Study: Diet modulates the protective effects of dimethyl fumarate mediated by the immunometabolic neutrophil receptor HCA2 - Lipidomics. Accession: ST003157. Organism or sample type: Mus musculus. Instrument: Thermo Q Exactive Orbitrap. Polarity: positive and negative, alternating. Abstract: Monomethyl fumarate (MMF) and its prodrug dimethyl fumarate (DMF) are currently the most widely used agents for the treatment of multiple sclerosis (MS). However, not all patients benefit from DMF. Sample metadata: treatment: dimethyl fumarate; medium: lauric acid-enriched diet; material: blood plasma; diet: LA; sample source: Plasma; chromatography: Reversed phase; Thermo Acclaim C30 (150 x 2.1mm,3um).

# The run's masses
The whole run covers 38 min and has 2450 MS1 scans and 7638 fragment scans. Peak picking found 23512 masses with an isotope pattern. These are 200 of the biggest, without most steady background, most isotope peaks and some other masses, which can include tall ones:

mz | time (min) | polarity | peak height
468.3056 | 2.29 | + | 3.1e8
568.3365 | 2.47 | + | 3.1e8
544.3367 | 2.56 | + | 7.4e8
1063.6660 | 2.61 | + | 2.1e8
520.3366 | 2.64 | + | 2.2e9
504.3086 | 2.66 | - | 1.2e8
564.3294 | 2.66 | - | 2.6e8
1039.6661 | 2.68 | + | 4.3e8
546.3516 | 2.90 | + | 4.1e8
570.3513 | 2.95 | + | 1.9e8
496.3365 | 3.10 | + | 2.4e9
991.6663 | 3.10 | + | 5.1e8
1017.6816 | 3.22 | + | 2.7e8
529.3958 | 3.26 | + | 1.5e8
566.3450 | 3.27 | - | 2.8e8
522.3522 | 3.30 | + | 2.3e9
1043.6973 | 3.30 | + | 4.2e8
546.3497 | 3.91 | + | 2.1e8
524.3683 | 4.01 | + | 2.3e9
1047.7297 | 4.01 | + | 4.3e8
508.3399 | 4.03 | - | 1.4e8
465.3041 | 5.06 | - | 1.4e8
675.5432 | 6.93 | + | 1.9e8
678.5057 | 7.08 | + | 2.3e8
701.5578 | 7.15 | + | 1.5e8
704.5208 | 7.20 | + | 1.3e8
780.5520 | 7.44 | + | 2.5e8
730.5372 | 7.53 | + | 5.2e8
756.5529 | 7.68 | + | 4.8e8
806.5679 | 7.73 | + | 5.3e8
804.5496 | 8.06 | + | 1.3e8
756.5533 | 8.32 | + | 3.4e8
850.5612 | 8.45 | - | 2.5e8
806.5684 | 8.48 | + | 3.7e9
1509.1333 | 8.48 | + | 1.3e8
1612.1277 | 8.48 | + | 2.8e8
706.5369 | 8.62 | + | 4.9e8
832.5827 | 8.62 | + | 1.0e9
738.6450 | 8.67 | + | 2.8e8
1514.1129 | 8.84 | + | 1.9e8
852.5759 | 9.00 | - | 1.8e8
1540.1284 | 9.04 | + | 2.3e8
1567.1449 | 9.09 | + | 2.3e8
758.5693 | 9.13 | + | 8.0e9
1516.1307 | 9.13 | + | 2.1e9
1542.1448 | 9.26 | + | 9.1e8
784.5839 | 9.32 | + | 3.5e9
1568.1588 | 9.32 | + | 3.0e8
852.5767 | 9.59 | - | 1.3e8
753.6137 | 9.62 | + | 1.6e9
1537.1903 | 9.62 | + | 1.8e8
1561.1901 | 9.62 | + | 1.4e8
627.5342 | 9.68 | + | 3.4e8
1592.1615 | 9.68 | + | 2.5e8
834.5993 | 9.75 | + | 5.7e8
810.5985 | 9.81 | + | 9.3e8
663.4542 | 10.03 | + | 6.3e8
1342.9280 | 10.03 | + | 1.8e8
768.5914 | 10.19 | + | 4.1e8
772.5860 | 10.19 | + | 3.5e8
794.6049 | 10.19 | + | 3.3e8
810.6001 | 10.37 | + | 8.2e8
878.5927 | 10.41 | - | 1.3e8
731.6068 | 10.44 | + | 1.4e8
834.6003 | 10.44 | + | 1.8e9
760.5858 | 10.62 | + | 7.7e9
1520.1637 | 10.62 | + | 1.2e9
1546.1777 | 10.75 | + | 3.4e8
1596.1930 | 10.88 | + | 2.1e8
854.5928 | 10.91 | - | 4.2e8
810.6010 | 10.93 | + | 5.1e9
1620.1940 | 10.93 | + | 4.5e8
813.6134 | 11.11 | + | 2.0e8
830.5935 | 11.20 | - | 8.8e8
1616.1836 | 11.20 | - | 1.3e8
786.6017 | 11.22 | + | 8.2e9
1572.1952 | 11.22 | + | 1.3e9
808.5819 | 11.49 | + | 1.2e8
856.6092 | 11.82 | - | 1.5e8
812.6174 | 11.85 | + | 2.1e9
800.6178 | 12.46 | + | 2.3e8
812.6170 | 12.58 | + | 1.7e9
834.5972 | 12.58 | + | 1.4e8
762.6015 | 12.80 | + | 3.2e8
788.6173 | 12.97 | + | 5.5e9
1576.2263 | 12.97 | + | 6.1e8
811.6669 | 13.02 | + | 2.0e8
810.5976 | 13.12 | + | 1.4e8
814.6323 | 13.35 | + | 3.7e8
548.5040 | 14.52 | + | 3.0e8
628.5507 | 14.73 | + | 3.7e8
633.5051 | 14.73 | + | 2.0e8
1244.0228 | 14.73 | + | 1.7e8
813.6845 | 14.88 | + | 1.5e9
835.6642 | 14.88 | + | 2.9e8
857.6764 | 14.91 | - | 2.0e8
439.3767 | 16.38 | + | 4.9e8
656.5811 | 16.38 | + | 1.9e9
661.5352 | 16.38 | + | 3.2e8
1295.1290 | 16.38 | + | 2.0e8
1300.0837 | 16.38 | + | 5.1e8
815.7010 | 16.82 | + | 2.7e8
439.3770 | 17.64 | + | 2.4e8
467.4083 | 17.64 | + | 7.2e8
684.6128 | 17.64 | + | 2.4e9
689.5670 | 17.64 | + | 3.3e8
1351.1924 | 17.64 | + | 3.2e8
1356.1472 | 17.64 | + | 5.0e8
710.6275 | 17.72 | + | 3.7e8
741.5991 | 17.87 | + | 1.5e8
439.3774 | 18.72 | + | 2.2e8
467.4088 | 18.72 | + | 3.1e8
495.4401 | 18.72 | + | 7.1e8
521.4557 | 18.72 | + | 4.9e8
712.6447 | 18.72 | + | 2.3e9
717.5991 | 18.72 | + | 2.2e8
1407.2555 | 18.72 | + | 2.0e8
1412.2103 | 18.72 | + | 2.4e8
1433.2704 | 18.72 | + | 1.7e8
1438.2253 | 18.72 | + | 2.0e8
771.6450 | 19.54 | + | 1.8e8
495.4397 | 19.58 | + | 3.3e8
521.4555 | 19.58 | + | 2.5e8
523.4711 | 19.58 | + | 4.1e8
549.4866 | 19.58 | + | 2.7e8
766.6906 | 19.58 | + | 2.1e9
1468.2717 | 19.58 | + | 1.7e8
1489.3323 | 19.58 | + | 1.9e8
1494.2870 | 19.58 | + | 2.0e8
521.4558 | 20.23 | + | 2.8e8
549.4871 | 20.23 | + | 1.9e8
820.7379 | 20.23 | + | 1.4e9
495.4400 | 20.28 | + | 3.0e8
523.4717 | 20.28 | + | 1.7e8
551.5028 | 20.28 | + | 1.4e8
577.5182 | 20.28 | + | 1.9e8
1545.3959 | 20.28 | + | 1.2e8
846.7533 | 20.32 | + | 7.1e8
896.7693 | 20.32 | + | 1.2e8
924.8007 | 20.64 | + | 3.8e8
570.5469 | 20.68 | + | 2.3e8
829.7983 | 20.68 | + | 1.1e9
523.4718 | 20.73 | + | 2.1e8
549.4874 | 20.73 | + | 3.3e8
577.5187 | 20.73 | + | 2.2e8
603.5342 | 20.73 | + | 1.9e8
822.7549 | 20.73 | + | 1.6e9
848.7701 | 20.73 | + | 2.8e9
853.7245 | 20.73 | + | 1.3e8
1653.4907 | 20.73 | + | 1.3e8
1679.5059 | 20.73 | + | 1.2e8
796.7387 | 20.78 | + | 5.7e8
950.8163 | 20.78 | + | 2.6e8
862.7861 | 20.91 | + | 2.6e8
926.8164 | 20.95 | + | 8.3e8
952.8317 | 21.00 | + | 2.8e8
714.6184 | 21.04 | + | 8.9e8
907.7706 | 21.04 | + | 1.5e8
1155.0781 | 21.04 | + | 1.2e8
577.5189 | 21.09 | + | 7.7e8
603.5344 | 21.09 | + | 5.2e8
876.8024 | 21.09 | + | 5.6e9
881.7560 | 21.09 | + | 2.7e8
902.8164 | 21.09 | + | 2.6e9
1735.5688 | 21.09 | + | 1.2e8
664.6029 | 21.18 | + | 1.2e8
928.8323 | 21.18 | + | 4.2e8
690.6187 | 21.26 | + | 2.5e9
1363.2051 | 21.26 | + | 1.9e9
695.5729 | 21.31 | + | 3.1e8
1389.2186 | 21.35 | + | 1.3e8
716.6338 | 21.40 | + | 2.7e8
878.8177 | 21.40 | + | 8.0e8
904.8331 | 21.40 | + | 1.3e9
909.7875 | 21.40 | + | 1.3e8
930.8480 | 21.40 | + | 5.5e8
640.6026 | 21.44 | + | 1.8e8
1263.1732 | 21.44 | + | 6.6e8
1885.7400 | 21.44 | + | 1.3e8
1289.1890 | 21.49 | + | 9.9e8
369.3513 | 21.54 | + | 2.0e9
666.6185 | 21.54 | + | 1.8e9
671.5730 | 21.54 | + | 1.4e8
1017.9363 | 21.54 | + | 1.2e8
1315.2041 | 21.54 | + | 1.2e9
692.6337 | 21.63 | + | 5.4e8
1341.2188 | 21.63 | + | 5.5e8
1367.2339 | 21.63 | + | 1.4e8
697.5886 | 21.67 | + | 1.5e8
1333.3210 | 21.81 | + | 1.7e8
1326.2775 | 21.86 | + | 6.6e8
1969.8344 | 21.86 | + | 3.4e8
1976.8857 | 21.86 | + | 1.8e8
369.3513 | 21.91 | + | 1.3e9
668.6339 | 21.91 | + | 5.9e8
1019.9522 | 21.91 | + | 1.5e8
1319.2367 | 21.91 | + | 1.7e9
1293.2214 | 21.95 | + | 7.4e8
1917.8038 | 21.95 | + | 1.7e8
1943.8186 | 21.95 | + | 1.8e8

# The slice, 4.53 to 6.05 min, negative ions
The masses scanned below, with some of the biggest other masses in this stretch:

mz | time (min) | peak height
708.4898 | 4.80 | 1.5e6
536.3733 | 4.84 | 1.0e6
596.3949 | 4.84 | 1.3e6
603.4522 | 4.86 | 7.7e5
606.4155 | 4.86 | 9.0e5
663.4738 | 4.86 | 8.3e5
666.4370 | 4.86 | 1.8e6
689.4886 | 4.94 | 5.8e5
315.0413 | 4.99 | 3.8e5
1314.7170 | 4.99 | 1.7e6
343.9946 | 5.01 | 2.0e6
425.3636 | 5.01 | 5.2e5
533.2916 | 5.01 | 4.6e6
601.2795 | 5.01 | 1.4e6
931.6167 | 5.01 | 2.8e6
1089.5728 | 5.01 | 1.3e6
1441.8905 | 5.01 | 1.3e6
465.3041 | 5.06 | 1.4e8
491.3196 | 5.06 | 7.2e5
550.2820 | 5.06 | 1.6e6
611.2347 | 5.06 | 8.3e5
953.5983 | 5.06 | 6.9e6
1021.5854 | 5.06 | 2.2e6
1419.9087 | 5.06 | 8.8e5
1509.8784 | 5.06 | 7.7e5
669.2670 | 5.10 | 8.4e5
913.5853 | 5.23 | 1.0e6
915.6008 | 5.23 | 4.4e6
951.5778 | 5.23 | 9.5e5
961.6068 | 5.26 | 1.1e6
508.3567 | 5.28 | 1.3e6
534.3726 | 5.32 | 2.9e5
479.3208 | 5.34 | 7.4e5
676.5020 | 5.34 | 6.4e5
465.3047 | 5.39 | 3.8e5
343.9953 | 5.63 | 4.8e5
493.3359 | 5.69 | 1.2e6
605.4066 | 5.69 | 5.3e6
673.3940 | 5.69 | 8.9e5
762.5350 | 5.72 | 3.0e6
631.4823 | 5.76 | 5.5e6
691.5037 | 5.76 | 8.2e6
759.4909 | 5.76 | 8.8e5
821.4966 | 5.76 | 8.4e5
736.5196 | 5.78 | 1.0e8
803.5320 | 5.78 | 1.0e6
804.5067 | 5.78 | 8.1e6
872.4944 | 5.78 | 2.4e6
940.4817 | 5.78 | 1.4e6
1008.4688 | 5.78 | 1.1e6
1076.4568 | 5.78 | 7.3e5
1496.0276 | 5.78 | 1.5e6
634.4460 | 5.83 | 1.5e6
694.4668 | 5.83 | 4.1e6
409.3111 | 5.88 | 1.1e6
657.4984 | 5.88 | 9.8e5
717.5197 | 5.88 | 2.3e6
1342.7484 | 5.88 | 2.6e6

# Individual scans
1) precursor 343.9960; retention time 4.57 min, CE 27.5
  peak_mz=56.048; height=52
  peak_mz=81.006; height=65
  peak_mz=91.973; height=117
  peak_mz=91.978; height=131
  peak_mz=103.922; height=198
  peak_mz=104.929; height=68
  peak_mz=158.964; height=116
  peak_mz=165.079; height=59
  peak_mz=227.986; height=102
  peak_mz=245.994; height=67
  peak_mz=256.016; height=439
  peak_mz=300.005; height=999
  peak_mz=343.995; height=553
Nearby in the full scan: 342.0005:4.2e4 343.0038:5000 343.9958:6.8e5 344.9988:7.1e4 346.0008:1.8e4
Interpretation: Formula candidates: C7H11N3O9PS- 0.21. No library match.

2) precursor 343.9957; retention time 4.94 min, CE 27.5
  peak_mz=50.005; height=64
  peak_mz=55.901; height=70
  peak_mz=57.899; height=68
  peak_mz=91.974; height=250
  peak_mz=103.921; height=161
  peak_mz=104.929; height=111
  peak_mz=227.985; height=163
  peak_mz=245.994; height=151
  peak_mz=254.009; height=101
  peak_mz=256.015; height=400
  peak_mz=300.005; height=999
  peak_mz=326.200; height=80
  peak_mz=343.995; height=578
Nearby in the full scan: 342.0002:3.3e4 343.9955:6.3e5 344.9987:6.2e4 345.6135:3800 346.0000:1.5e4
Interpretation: Formula candidates: C7H11N3O9PS- 0.56. The first would be C7H12N3O9PS as [M-H]-. If C7H11N3O9PS-: fragment formulas: 300.005 C6H11N3O7PS-, 227.985 C3H7N3O5PS-, 50.005 C3N-. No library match.

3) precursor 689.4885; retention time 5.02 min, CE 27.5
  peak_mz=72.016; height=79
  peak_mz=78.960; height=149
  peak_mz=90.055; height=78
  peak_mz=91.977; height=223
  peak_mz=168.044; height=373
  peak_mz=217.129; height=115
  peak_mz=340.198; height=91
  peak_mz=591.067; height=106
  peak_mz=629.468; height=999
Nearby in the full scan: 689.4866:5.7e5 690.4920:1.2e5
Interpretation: sphingomyelin; SM 30:2;O2; C35H69N2O6P; [M+HCOO]-.
Annotated peaks:
- m/z 629.468 C34H66N2O6P- (loss of C2H4O2)
- m/z 168.044 C4H11NO4P-
- m/z 90.055 C3H8NO2-
- m/z 78.960 O3P-

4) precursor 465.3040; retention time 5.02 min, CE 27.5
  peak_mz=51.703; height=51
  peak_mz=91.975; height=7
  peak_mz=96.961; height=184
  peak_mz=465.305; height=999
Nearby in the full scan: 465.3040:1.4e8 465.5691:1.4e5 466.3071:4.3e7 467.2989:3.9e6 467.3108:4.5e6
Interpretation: Likely cholesterol sulfate, CC(C)CCCC(C)C1CCC2C3CC=C4CC(OS(=O)(=O)O)CCC4(C)C3CCC12C or a close isomer (C27H46O4S, [M-H]-). Confidence 0.79. Class: Steroids and steroid derivatives.
Annotated peaks:
- m/z 465.305 C27H45O4S- precursor
- m/z 96.961 HO4S-
Possible structures for C27H46O4S [M-H]- (probability):
- 0.41 cholesterol sulfate, CC(C)CCCC(C)C1CCC2C3CC=C4CC(OS(=O)(=O)O)CCC4(C)C3CCC12C
- 0.05 CC(CCC(C)(C)C)C1CCC2C3CC=C4CC(OS(=O)(=O)O)CCC4(C)C3CCC12C
- 0.54 other

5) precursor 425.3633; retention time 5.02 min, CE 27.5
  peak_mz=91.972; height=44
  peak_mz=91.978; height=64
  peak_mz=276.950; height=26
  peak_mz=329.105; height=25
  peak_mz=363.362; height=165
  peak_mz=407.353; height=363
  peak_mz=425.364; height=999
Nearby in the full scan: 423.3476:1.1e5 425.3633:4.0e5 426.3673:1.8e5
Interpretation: Tentatively the lipid FA 26:1;O2 (C26H50O4, [M-H]-). Confidence 0.51.
Annotated peaks:
- m/z 425.364 C26H49O4- precursor
- m/z 407.353 C26H47O3- (loss of H2O)
- m/z 363.362 C25H47O- (loss of CH2O3)

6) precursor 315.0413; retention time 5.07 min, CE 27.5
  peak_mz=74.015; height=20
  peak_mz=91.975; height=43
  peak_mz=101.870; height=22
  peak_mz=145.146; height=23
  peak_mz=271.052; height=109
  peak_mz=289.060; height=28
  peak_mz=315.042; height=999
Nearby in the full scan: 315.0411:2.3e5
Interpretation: Precursor loses CO2 to 271.052. Formula candidates: C10H11N4O6S- 0.10. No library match.

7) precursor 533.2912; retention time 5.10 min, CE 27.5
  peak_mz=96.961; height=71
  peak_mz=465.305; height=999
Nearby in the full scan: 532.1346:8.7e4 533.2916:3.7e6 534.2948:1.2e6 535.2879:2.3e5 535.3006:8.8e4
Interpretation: Appears at about the same time as scan 4, and together they fit one molecule, C27H46O4S, as [M-H]- there and [M-H+HCOONa]- here. Likely cholesterol sulfate, CC(C)CCCC(C)C1CCC2C3CC=C4CC(OS(=O)(=O)O)CCC4(C)C3CCC12C or a close isomer (C27H46O4S, [M-H+HCOONa]-). Confidence 0.73. Class: Steroids and steroid derivatives. Another ion of the same compound would help confirm this.
Annotated peaks:
- m/z 96.961 HO4S-

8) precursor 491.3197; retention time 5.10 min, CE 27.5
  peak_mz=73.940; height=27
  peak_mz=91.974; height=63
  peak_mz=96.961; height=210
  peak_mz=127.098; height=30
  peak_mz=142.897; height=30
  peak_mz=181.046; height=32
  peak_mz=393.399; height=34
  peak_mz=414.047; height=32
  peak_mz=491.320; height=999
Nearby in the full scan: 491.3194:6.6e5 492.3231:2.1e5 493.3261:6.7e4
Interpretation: Tentative composition C29H47O4S-. Confidence 0.53.
Annotated peaks:
- m/z 491.320 C29H47O4S- precursor
- m/z 96.961 HO4S-
Possible structures for C29H48O4S [M-H]- (probability):
- 0.17 C=C(C)C(C)C(C)CC(C)C1CCC2C3CC=C4CC(OS(=O)(=O)O)CCC4(C)C3CCC12C
- 0.07 Hymenosulfate, CC(=CC(C)C1CCC2C3CC=C4CC(OS(=O)(=O)O)CCC4(C)C3CCC12C)C(C)C(C)C
- 0.05 CCC(C=CC(C)C1CCC2C3CC=C4CC(OS(=O)(=O)O)CCC4(C)C3CCC12C)C(C)C
- 0.71 other

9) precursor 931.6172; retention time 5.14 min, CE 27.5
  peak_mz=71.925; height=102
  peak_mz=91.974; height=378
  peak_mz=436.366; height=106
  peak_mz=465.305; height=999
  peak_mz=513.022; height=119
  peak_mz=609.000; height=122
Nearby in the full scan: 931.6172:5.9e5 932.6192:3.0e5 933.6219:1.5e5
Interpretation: Comes out with scan 4, and together they fit one molecule, C27H46O4S, as [M-H]- there and [2M-H]- here. The ion is then C54H91O8S2-.

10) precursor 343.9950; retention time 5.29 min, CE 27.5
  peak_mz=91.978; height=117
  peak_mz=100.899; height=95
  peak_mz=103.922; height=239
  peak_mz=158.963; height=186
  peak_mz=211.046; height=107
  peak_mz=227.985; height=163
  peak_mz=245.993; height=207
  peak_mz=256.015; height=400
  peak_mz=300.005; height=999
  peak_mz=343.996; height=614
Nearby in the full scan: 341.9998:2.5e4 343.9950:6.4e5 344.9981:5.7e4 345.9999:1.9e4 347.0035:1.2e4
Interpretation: Precursor loses CO2 to 300.005. Formula candidates: C7H11N3O9PS- 0.22. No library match.

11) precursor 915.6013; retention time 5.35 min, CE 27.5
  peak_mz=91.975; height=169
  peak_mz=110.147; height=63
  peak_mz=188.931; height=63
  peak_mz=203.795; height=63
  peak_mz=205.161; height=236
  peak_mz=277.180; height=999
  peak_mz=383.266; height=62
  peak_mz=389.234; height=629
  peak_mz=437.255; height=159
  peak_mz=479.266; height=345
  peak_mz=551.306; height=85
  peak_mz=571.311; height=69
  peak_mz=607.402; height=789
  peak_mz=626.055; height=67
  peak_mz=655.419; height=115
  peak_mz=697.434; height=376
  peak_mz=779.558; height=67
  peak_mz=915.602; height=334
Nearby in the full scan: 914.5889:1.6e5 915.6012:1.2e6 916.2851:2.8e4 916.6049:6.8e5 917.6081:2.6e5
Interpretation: Tentatively CC(C)(C)c1cc(CCC(=O)OCC(CO)(COC(=O)CCc2cc(C(C)(C)C)c(O)c(C(C)(C)C)c2)COC(=O)CCc2cc(C(C)(C)C)c(O)c(C(C)(C)C)c2)cc(C(C)(C)C)c1O or a related isomer (C56H84O10, [M-H]-). Confidence 0.52.
Annotated peaks:
- m/z 915.602 C56H83O10- precursor
- m/z 697.434 C41H61O9-
- m/z 655.419 C39H59O8-
- m/z 607.402 C38H55O6-
- m/z 571.311 C36H43O6-
- m/z 551.306 C33H43O7-
- m/z 479.266 C26H39O8-
- m/z 437.255 C24H37O7-
- m/z 389.234 C23H33O5-
- m/z 383.266 C18H39O8-
- m/z 277.180 C17H25O3-
- m/z 205.161 C14H21O-
Possible structures for C56H84O10 [M-H]- (probability):
- 0.36 CC(C)(C)c1cc(CCC(=O)OCC(CO)(COC(=O)CCc2cc(C(C)(C)C)c(O)c(C(C)(C)C)c2)COC(=O)CCc2cc(C(C)(C)C)c(O)c(C(C)(C)C)c2)cc(C(C)(C)C)c1O
- 0.64 other

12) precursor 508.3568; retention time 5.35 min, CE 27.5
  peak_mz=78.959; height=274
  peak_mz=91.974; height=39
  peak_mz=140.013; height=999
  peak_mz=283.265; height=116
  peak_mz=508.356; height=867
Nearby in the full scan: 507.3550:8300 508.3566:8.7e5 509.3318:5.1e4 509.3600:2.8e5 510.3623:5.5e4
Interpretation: Tentatively CC(C)CCCC(C)C1CCC2C3CC=C4CC(OP(=O)(O)OCCN)CCC4(C)C3CCC12C (C29H52NO4P, [M-H]-). Confidence 0.56.
Annotated peaks:
- m/z 508.356 C29H51NO4P- precursor
- m/z 140.013 C2H7NO4P-
- m/z 78.959 O3P-
Possible structures for C29H52NO4P [M-H]- (probability):
- 0.56 CC(C)CCCC(C)C1CCC2C3CC=C4CC(OP(=O)(O)OCCN)CCC4(C)C3CCC12C
- 0.44 other

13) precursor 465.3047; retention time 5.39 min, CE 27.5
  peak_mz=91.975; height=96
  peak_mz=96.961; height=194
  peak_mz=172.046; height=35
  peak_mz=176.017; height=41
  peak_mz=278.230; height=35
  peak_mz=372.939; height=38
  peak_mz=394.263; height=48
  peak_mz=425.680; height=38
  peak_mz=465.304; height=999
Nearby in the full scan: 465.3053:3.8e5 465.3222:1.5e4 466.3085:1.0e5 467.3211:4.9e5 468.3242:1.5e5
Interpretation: Tentatively cholesterol sulfate, CC(C)CCCC(C)C1CCC2C3CC=C4CC(OS(=O)(=O)O)CCC4(C)C3CCC12C or a related isomer (C27H46O4S, [M-H]-).

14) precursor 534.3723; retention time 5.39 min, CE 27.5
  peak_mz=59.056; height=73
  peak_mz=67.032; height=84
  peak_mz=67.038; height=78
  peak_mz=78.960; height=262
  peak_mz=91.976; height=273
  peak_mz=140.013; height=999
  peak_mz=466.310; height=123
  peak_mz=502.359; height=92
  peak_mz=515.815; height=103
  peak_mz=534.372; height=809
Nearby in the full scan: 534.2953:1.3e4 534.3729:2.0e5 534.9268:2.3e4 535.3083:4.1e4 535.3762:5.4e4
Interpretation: Precursor loses C5H8 to 466.310. Formula candidates: C31H53NO4P- 0.15. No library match.

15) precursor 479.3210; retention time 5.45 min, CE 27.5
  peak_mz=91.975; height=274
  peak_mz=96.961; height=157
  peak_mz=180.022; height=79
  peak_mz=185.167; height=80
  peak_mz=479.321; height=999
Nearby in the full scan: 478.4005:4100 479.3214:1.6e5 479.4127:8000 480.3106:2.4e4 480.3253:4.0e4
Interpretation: Tentative composition C28H47O4S-.

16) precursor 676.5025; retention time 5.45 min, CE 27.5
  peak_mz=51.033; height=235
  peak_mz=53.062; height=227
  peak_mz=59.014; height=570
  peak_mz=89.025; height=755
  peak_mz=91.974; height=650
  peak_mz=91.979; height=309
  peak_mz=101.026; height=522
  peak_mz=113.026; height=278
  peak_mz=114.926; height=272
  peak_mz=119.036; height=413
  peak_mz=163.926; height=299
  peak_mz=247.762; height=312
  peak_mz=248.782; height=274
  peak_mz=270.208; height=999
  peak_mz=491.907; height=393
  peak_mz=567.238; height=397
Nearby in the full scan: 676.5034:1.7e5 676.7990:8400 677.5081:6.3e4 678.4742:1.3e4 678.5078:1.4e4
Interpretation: Small ions: 89.025 C3H5O3-, 59.014 C2H3O2-. Commonly read as 89.025 (lactate), though other structures fit. Formula: undetermined. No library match.

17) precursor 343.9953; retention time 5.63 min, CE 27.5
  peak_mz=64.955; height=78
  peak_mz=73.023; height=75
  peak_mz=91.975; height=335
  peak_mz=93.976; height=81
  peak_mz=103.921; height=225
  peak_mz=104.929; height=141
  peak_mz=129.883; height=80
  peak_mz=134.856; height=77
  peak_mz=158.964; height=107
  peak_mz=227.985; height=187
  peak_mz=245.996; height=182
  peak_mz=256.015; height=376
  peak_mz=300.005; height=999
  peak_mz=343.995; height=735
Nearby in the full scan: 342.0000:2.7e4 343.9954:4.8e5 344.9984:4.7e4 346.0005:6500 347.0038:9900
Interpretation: Precursor loses CO2 to 300.005. Formula candidates: C7H11N3O9PS- 0.19. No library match.

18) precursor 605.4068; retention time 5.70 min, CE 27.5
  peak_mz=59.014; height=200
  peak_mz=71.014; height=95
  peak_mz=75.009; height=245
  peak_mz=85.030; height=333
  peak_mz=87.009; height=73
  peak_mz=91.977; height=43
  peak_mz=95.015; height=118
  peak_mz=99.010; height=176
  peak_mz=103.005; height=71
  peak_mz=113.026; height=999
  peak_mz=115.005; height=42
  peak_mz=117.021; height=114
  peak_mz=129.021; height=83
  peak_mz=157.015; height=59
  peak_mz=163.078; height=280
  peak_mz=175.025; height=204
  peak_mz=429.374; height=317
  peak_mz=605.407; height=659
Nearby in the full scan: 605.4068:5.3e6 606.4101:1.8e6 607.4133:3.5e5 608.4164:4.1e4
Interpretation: The ion is C35H57O8-. Confidence 1.00.
Annotated peaks:
- m/z 605.407 C35H57O8- precursor
- m/z 429.374 C29H49O2-
- m/z 175.025 C6H7O6-
- m/z 163.078 C10H11O2-
- m/z 157.015 C6H5O5-
- m/z 129.021 C5H5O4-
- m/z 117.021 C4H5O4-
- m/z 115.005 C4H3O4-
- m/z 113.026 C5H5O3-
- m/z 103.005 C3H3O4-
- m/z 99.010 C4H3O3-
- m/z 95.015 C5H3O2-
- m/z 87.009 C3H3O3-
- m/z 85.030 C4H5O2-
- m/z 75.009 C2H3O3-
- m/z 71.014 C3H3O2-
- m/z 59.014 C2H3O2-

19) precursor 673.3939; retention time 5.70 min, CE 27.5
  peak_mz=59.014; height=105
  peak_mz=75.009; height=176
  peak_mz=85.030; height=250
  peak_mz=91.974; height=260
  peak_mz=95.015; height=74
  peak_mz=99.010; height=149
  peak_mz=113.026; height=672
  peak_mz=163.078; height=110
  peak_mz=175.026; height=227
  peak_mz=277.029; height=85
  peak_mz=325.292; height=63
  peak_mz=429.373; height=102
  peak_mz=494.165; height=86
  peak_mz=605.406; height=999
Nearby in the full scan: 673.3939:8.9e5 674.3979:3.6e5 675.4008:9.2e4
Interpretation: Tentative composition C36H58NaO10-. Another ion of the same compound would help confirm this. Confidence 0.70.
Annotated peaks:
- m/z 325.292 C24H37-
- m/z 175.026 C6H7O6-
- m/z 163.078 C10H11O2-
- m/z 113.026 C5H5O3-
- m/z 99.010 C4H3O3-
- m/z 95.015 C5H3O2-
- m/z 85.030 C4H5O2-
- m/z 75.009 C2H3O3-
- m/z 59.014 C2H3O2-

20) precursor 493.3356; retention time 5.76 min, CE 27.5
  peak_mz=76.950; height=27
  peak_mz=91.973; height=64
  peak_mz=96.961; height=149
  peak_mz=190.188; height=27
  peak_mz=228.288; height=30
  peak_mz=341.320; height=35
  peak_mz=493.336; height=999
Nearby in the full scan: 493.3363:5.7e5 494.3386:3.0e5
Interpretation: Tentatively beta-Sitosteryl sulfate, CCC(CCC(C)C1CCC2C3CC=C4CC(OS(=O)(=O)O)CCC4(C)C3CCC12C)C(C)C or a related isomer (C29H50O4S, [M-H]-). Confidence 0.59.
Annotated peaks:
- m/z 493.336 C29H49O4S- precursor
- m/z 341.320 C25H41-
- m/z 96.961 HO4S-
Possible structures for C29H50O4S [M-H]- (probability):
- 0.23 beta-Sitosteryl sulfate, CCC(CCC(C)C1CCC2C3CC=C4CC(OS(=O)(=O)O)CCC4(C)C3CCC12C)C(C)C
- 0.10 CCC(CCC(C)C1CCC2C3=CCC4CC(OS(=O)(=O)O)CCC4(C)C3CCC21C)C(C)C
- 0.07 CC(C)CCCC(C)C1CCC2(C)C3CC=C4CC(OS(=O)(=O)O)CCC4(C)C3(C)CCC12C
- 0.05 CCC(CCC(C)C1CCC2C3C=CC4CC(OS(=O)(=O)O)CCC4(C)C3CCC12C)C(C)C
- 0.55 other

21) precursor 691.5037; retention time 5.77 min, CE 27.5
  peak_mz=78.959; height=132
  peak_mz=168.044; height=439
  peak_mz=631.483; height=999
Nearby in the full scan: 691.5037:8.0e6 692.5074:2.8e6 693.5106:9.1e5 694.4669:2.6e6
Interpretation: Fragments are those of a sphingomyelin. Mass fits SM 30:1;O2, C35H71N2O6P, as [M+HCOO]-. Only the total of carbons and double bonds is known.
Annotated peaks:
- m/z 631.483 C34H68N2O6P- (loss of C2H4O2)
- m/z 168.044 C4H11NO4P-
- m/z 78.959 O3P-

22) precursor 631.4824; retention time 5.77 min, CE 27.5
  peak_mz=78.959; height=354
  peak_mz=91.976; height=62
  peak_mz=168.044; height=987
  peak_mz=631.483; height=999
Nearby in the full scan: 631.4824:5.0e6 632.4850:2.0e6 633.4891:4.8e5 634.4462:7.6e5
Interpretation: Comes out with scan 21, which has this ion among its fragments, so it may be a piece broken off in the ion source. Without that clue: [M-H]- of SM 29:1;O2, C34H69N2O6P. Confidence 0.93.
Annotated peaks:
- m/z 631.483 C34H68N2O6P- precursor
- m/z 168.044 C4H11NO4P-
- m/z 78.959 O3P-

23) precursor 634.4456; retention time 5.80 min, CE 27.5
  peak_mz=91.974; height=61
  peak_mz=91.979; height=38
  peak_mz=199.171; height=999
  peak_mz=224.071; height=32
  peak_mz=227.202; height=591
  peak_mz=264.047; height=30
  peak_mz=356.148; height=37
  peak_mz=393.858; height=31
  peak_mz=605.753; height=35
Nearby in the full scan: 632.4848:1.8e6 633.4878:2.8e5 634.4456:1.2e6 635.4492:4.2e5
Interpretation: The ion is C33H65NO8P-. Confidence 0.97. Class: Glycerophospholipids.
Annotated peaks:
- m/z 227.202 C14H27O2-
- m/z 199.171 C12H23O2-

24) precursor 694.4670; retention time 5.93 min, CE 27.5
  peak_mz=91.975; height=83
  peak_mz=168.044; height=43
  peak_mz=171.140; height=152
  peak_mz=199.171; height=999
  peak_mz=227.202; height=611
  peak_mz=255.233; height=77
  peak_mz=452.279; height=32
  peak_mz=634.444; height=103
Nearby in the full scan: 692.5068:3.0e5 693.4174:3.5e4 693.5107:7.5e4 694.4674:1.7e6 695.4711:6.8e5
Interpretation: Level 3: PC 12:0_14:0 | C34H68NO8P | [M+HCOO]-. Branching and the place of the chain on the backbone are not determined.
Annotated peaks:
- m/z 634.444 C33H65NO8P- (loss of C2H4O2)
- m/z 255.233 C16H31O2-
- m/z 227.202 C14H27O2-
- m/z 199.171 C12H23O2-
- m/z 171.140 C10H19O2-
- m/z 168.044 C4H11NO4P-

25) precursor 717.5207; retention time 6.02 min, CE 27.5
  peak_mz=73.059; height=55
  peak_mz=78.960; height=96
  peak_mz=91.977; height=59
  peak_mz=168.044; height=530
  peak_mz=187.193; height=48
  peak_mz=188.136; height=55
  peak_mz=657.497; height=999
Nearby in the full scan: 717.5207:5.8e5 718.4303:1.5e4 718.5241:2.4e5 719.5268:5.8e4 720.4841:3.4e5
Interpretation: Level 3: SM 32:2;O2 | C37H73N2O6P | [M+HCOO]-. Sum composition; the individual chains are not resolved.
Annotated peaks:
- m/z 657.497 C36H70N2O6P- (loss of C2H4O2)
- m/z 168.044 C4H11NO4P-
- m/z 78.960 O3P-

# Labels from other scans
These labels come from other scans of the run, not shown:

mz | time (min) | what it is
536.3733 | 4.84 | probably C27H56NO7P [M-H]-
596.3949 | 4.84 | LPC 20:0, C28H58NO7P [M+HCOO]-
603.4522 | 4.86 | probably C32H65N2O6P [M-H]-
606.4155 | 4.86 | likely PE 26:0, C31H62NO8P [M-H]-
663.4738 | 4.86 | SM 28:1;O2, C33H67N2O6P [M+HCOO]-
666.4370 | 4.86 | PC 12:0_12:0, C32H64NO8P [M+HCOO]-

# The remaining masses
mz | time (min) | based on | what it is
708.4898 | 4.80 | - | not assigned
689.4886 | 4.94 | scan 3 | SM 30:2;O2, C35H69N2O6P [M+HCOO]-
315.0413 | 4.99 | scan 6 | not assigned
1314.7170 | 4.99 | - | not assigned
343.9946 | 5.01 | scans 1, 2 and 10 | not assigned
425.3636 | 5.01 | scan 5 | tentatively FA 26:1;O2, C26H50O4 [M-H]-
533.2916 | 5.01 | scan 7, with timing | probably [M-H+HCOONa]- of the molecule that gives 465.3041 (likely cholesterol sulfate or an isomer)
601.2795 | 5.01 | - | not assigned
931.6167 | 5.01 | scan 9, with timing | probably [2M-H]- of the molecule that gives 465.3041 (likely cholesterol sulfate or an isomer)
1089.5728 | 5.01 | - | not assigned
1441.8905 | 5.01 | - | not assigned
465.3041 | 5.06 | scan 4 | likely cholesterol sulfate or an isomer, C27H46O4S [M-H]-
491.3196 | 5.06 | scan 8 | tentatively C29H47O4S-
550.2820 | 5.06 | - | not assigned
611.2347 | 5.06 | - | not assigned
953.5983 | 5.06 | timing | probably [2M+Na-2H]- of the molecule that gives 465.3041 (likely cholesterol sulfate or an isomer)
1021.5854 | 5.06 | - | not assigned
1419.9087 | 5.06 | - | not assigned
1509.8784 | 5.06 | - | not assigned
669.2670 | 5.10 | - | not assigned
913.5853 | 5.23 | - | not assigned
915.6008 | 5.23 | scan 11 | tentatively CC(C)(C)c1cc(CCC(=O)OCC(CO)(COC(=O)CCc2cc(C(C)(C)C)c(O)c(C(C)(C)C)c2)COC(=O)CCc2cc(C(C)(C)C)c(O)c(C(C)(C)C)c2)cc(C(C)(C)C)c1O or an isomer, C56H84O10 [M-H]-, usually a lab contaminant
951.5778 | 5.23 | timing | probably [M+Cl]- of the molecule that gives 915.6008 (C56H84O10), usually a lab contaminant
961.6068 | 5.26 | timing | probably [M+HCOO]- of the molecule that gives 915.6008 (C56H84O10), usually a lab contaminant
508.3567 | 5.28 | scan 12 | tentatively CC(C)CCCC(C)C1CCC2C3CC=C4CC(OP(=O)(O)OCCN)CCC4(C)C3CCC12C, C29H52NO4P [M-H]-
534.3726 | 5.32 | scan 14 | not assigned
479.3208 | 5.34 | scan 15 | tentatively C28H47O4S-
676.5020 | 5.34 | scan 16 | not assigned
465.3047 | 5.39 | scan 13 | tentatively cholesterol sulfate or an isomer, C27H46O4S [M-H]-
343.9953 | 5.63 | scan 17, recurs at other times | not assigned (perhaps background, or a peak's tail)
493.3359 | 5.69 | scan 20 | tentatively beta-Sitosteryl sulfate or an isomer, C29H50O4S [M-H]-
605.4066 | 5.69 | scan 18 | C35H57O8-
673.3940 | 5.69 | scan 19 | tentatively C36H58NaO10-
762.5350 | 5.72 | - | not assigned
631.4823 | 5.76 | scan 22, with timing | SM 29:1;O2, C34H69N2O6P [M-H]-, though it may just be an in-source fragment of the molecule that gives 691.5037 (SM 30:1;O2)
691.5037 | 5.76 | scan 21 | SM 30:1;O2, C35H71N2O6P [M+HCOO]-
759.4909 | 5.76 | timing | probably [M+HCOO+HCOONa]- of the molecule that gives 691.5037 (SM 30:1;O2)
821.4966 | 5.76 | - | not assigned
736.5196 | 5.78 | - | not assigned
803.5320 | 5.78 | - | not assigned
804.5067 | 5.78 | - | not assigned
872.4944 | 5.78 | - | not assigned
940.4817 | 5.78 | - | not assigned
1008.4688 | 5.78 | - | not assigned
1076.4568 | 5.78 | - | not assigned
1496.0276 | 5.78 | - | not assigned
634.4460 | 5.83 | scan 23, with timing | C33H65NO8P-, probably an in-source fragment of the molecule that gives 694.4668 (PC 12:0_14:0)
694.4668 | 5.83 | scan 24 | PC 12:0_14:0, C34H68NO8P [M+HCOO]-
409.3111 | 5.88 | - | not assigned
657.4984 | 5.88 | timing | probably an in-source fragment of the molecule that gives 717.5197 (SM 32:2;O2)
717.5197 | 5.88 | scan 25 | SM 32:2;O2, C37H73N2O6P [M+HCOO]-
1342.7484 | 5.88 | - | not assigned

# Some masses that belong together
- At 5.06 min, 4 masses probably come from one molecule, likely cholesterol sulfate or an isomer (C27H46O4S): 465.3041 [M-H]-, 533.2916 [M-H+HCOONa]-, 931.6167 [2M-H]- and 953.5983 [2M+Na-2H]-.
- At 5.23 min, 3 masses probably come from one molecule, tentatively CC(C)(C)c1cc(CCC(=O)OCC(CO)(COC(=O)CCc2cc(C(C)(C)C)c(O)c(C(C)(C)C)c2)COC(=O)CCc2cc(C(C)(C)C)c(O)c(C(C)(C)C)c2)cc(C(C)(C)C)c1O or an isomer (C56H84O10), usually a lab contaminant: 915.6008 [M-H]-, 961.6068 [M+HCOO]- and 951.5778 [M+Cl]-.
- At 5.76 min, 2 masses probably come from one molecule, SM 30:1;O2 (C35H71N2O6P): 691.5037 [M+HCOO]- and 759.4909 [M+HCOO+HCOONa]-.
- At 5.83 min, 2 masses probably come from one molecule, PC 12:0_14:0 (C34H68NO8P): 694.4668 [M+HCOO]- and 634.4460 fragment.
- At 5.88 min, 2 masses probably come from one molecule, SM 32:2;O2 (C37H73N2O6P): 717.5197 [M+HCOO]- and 657.4984 fragment.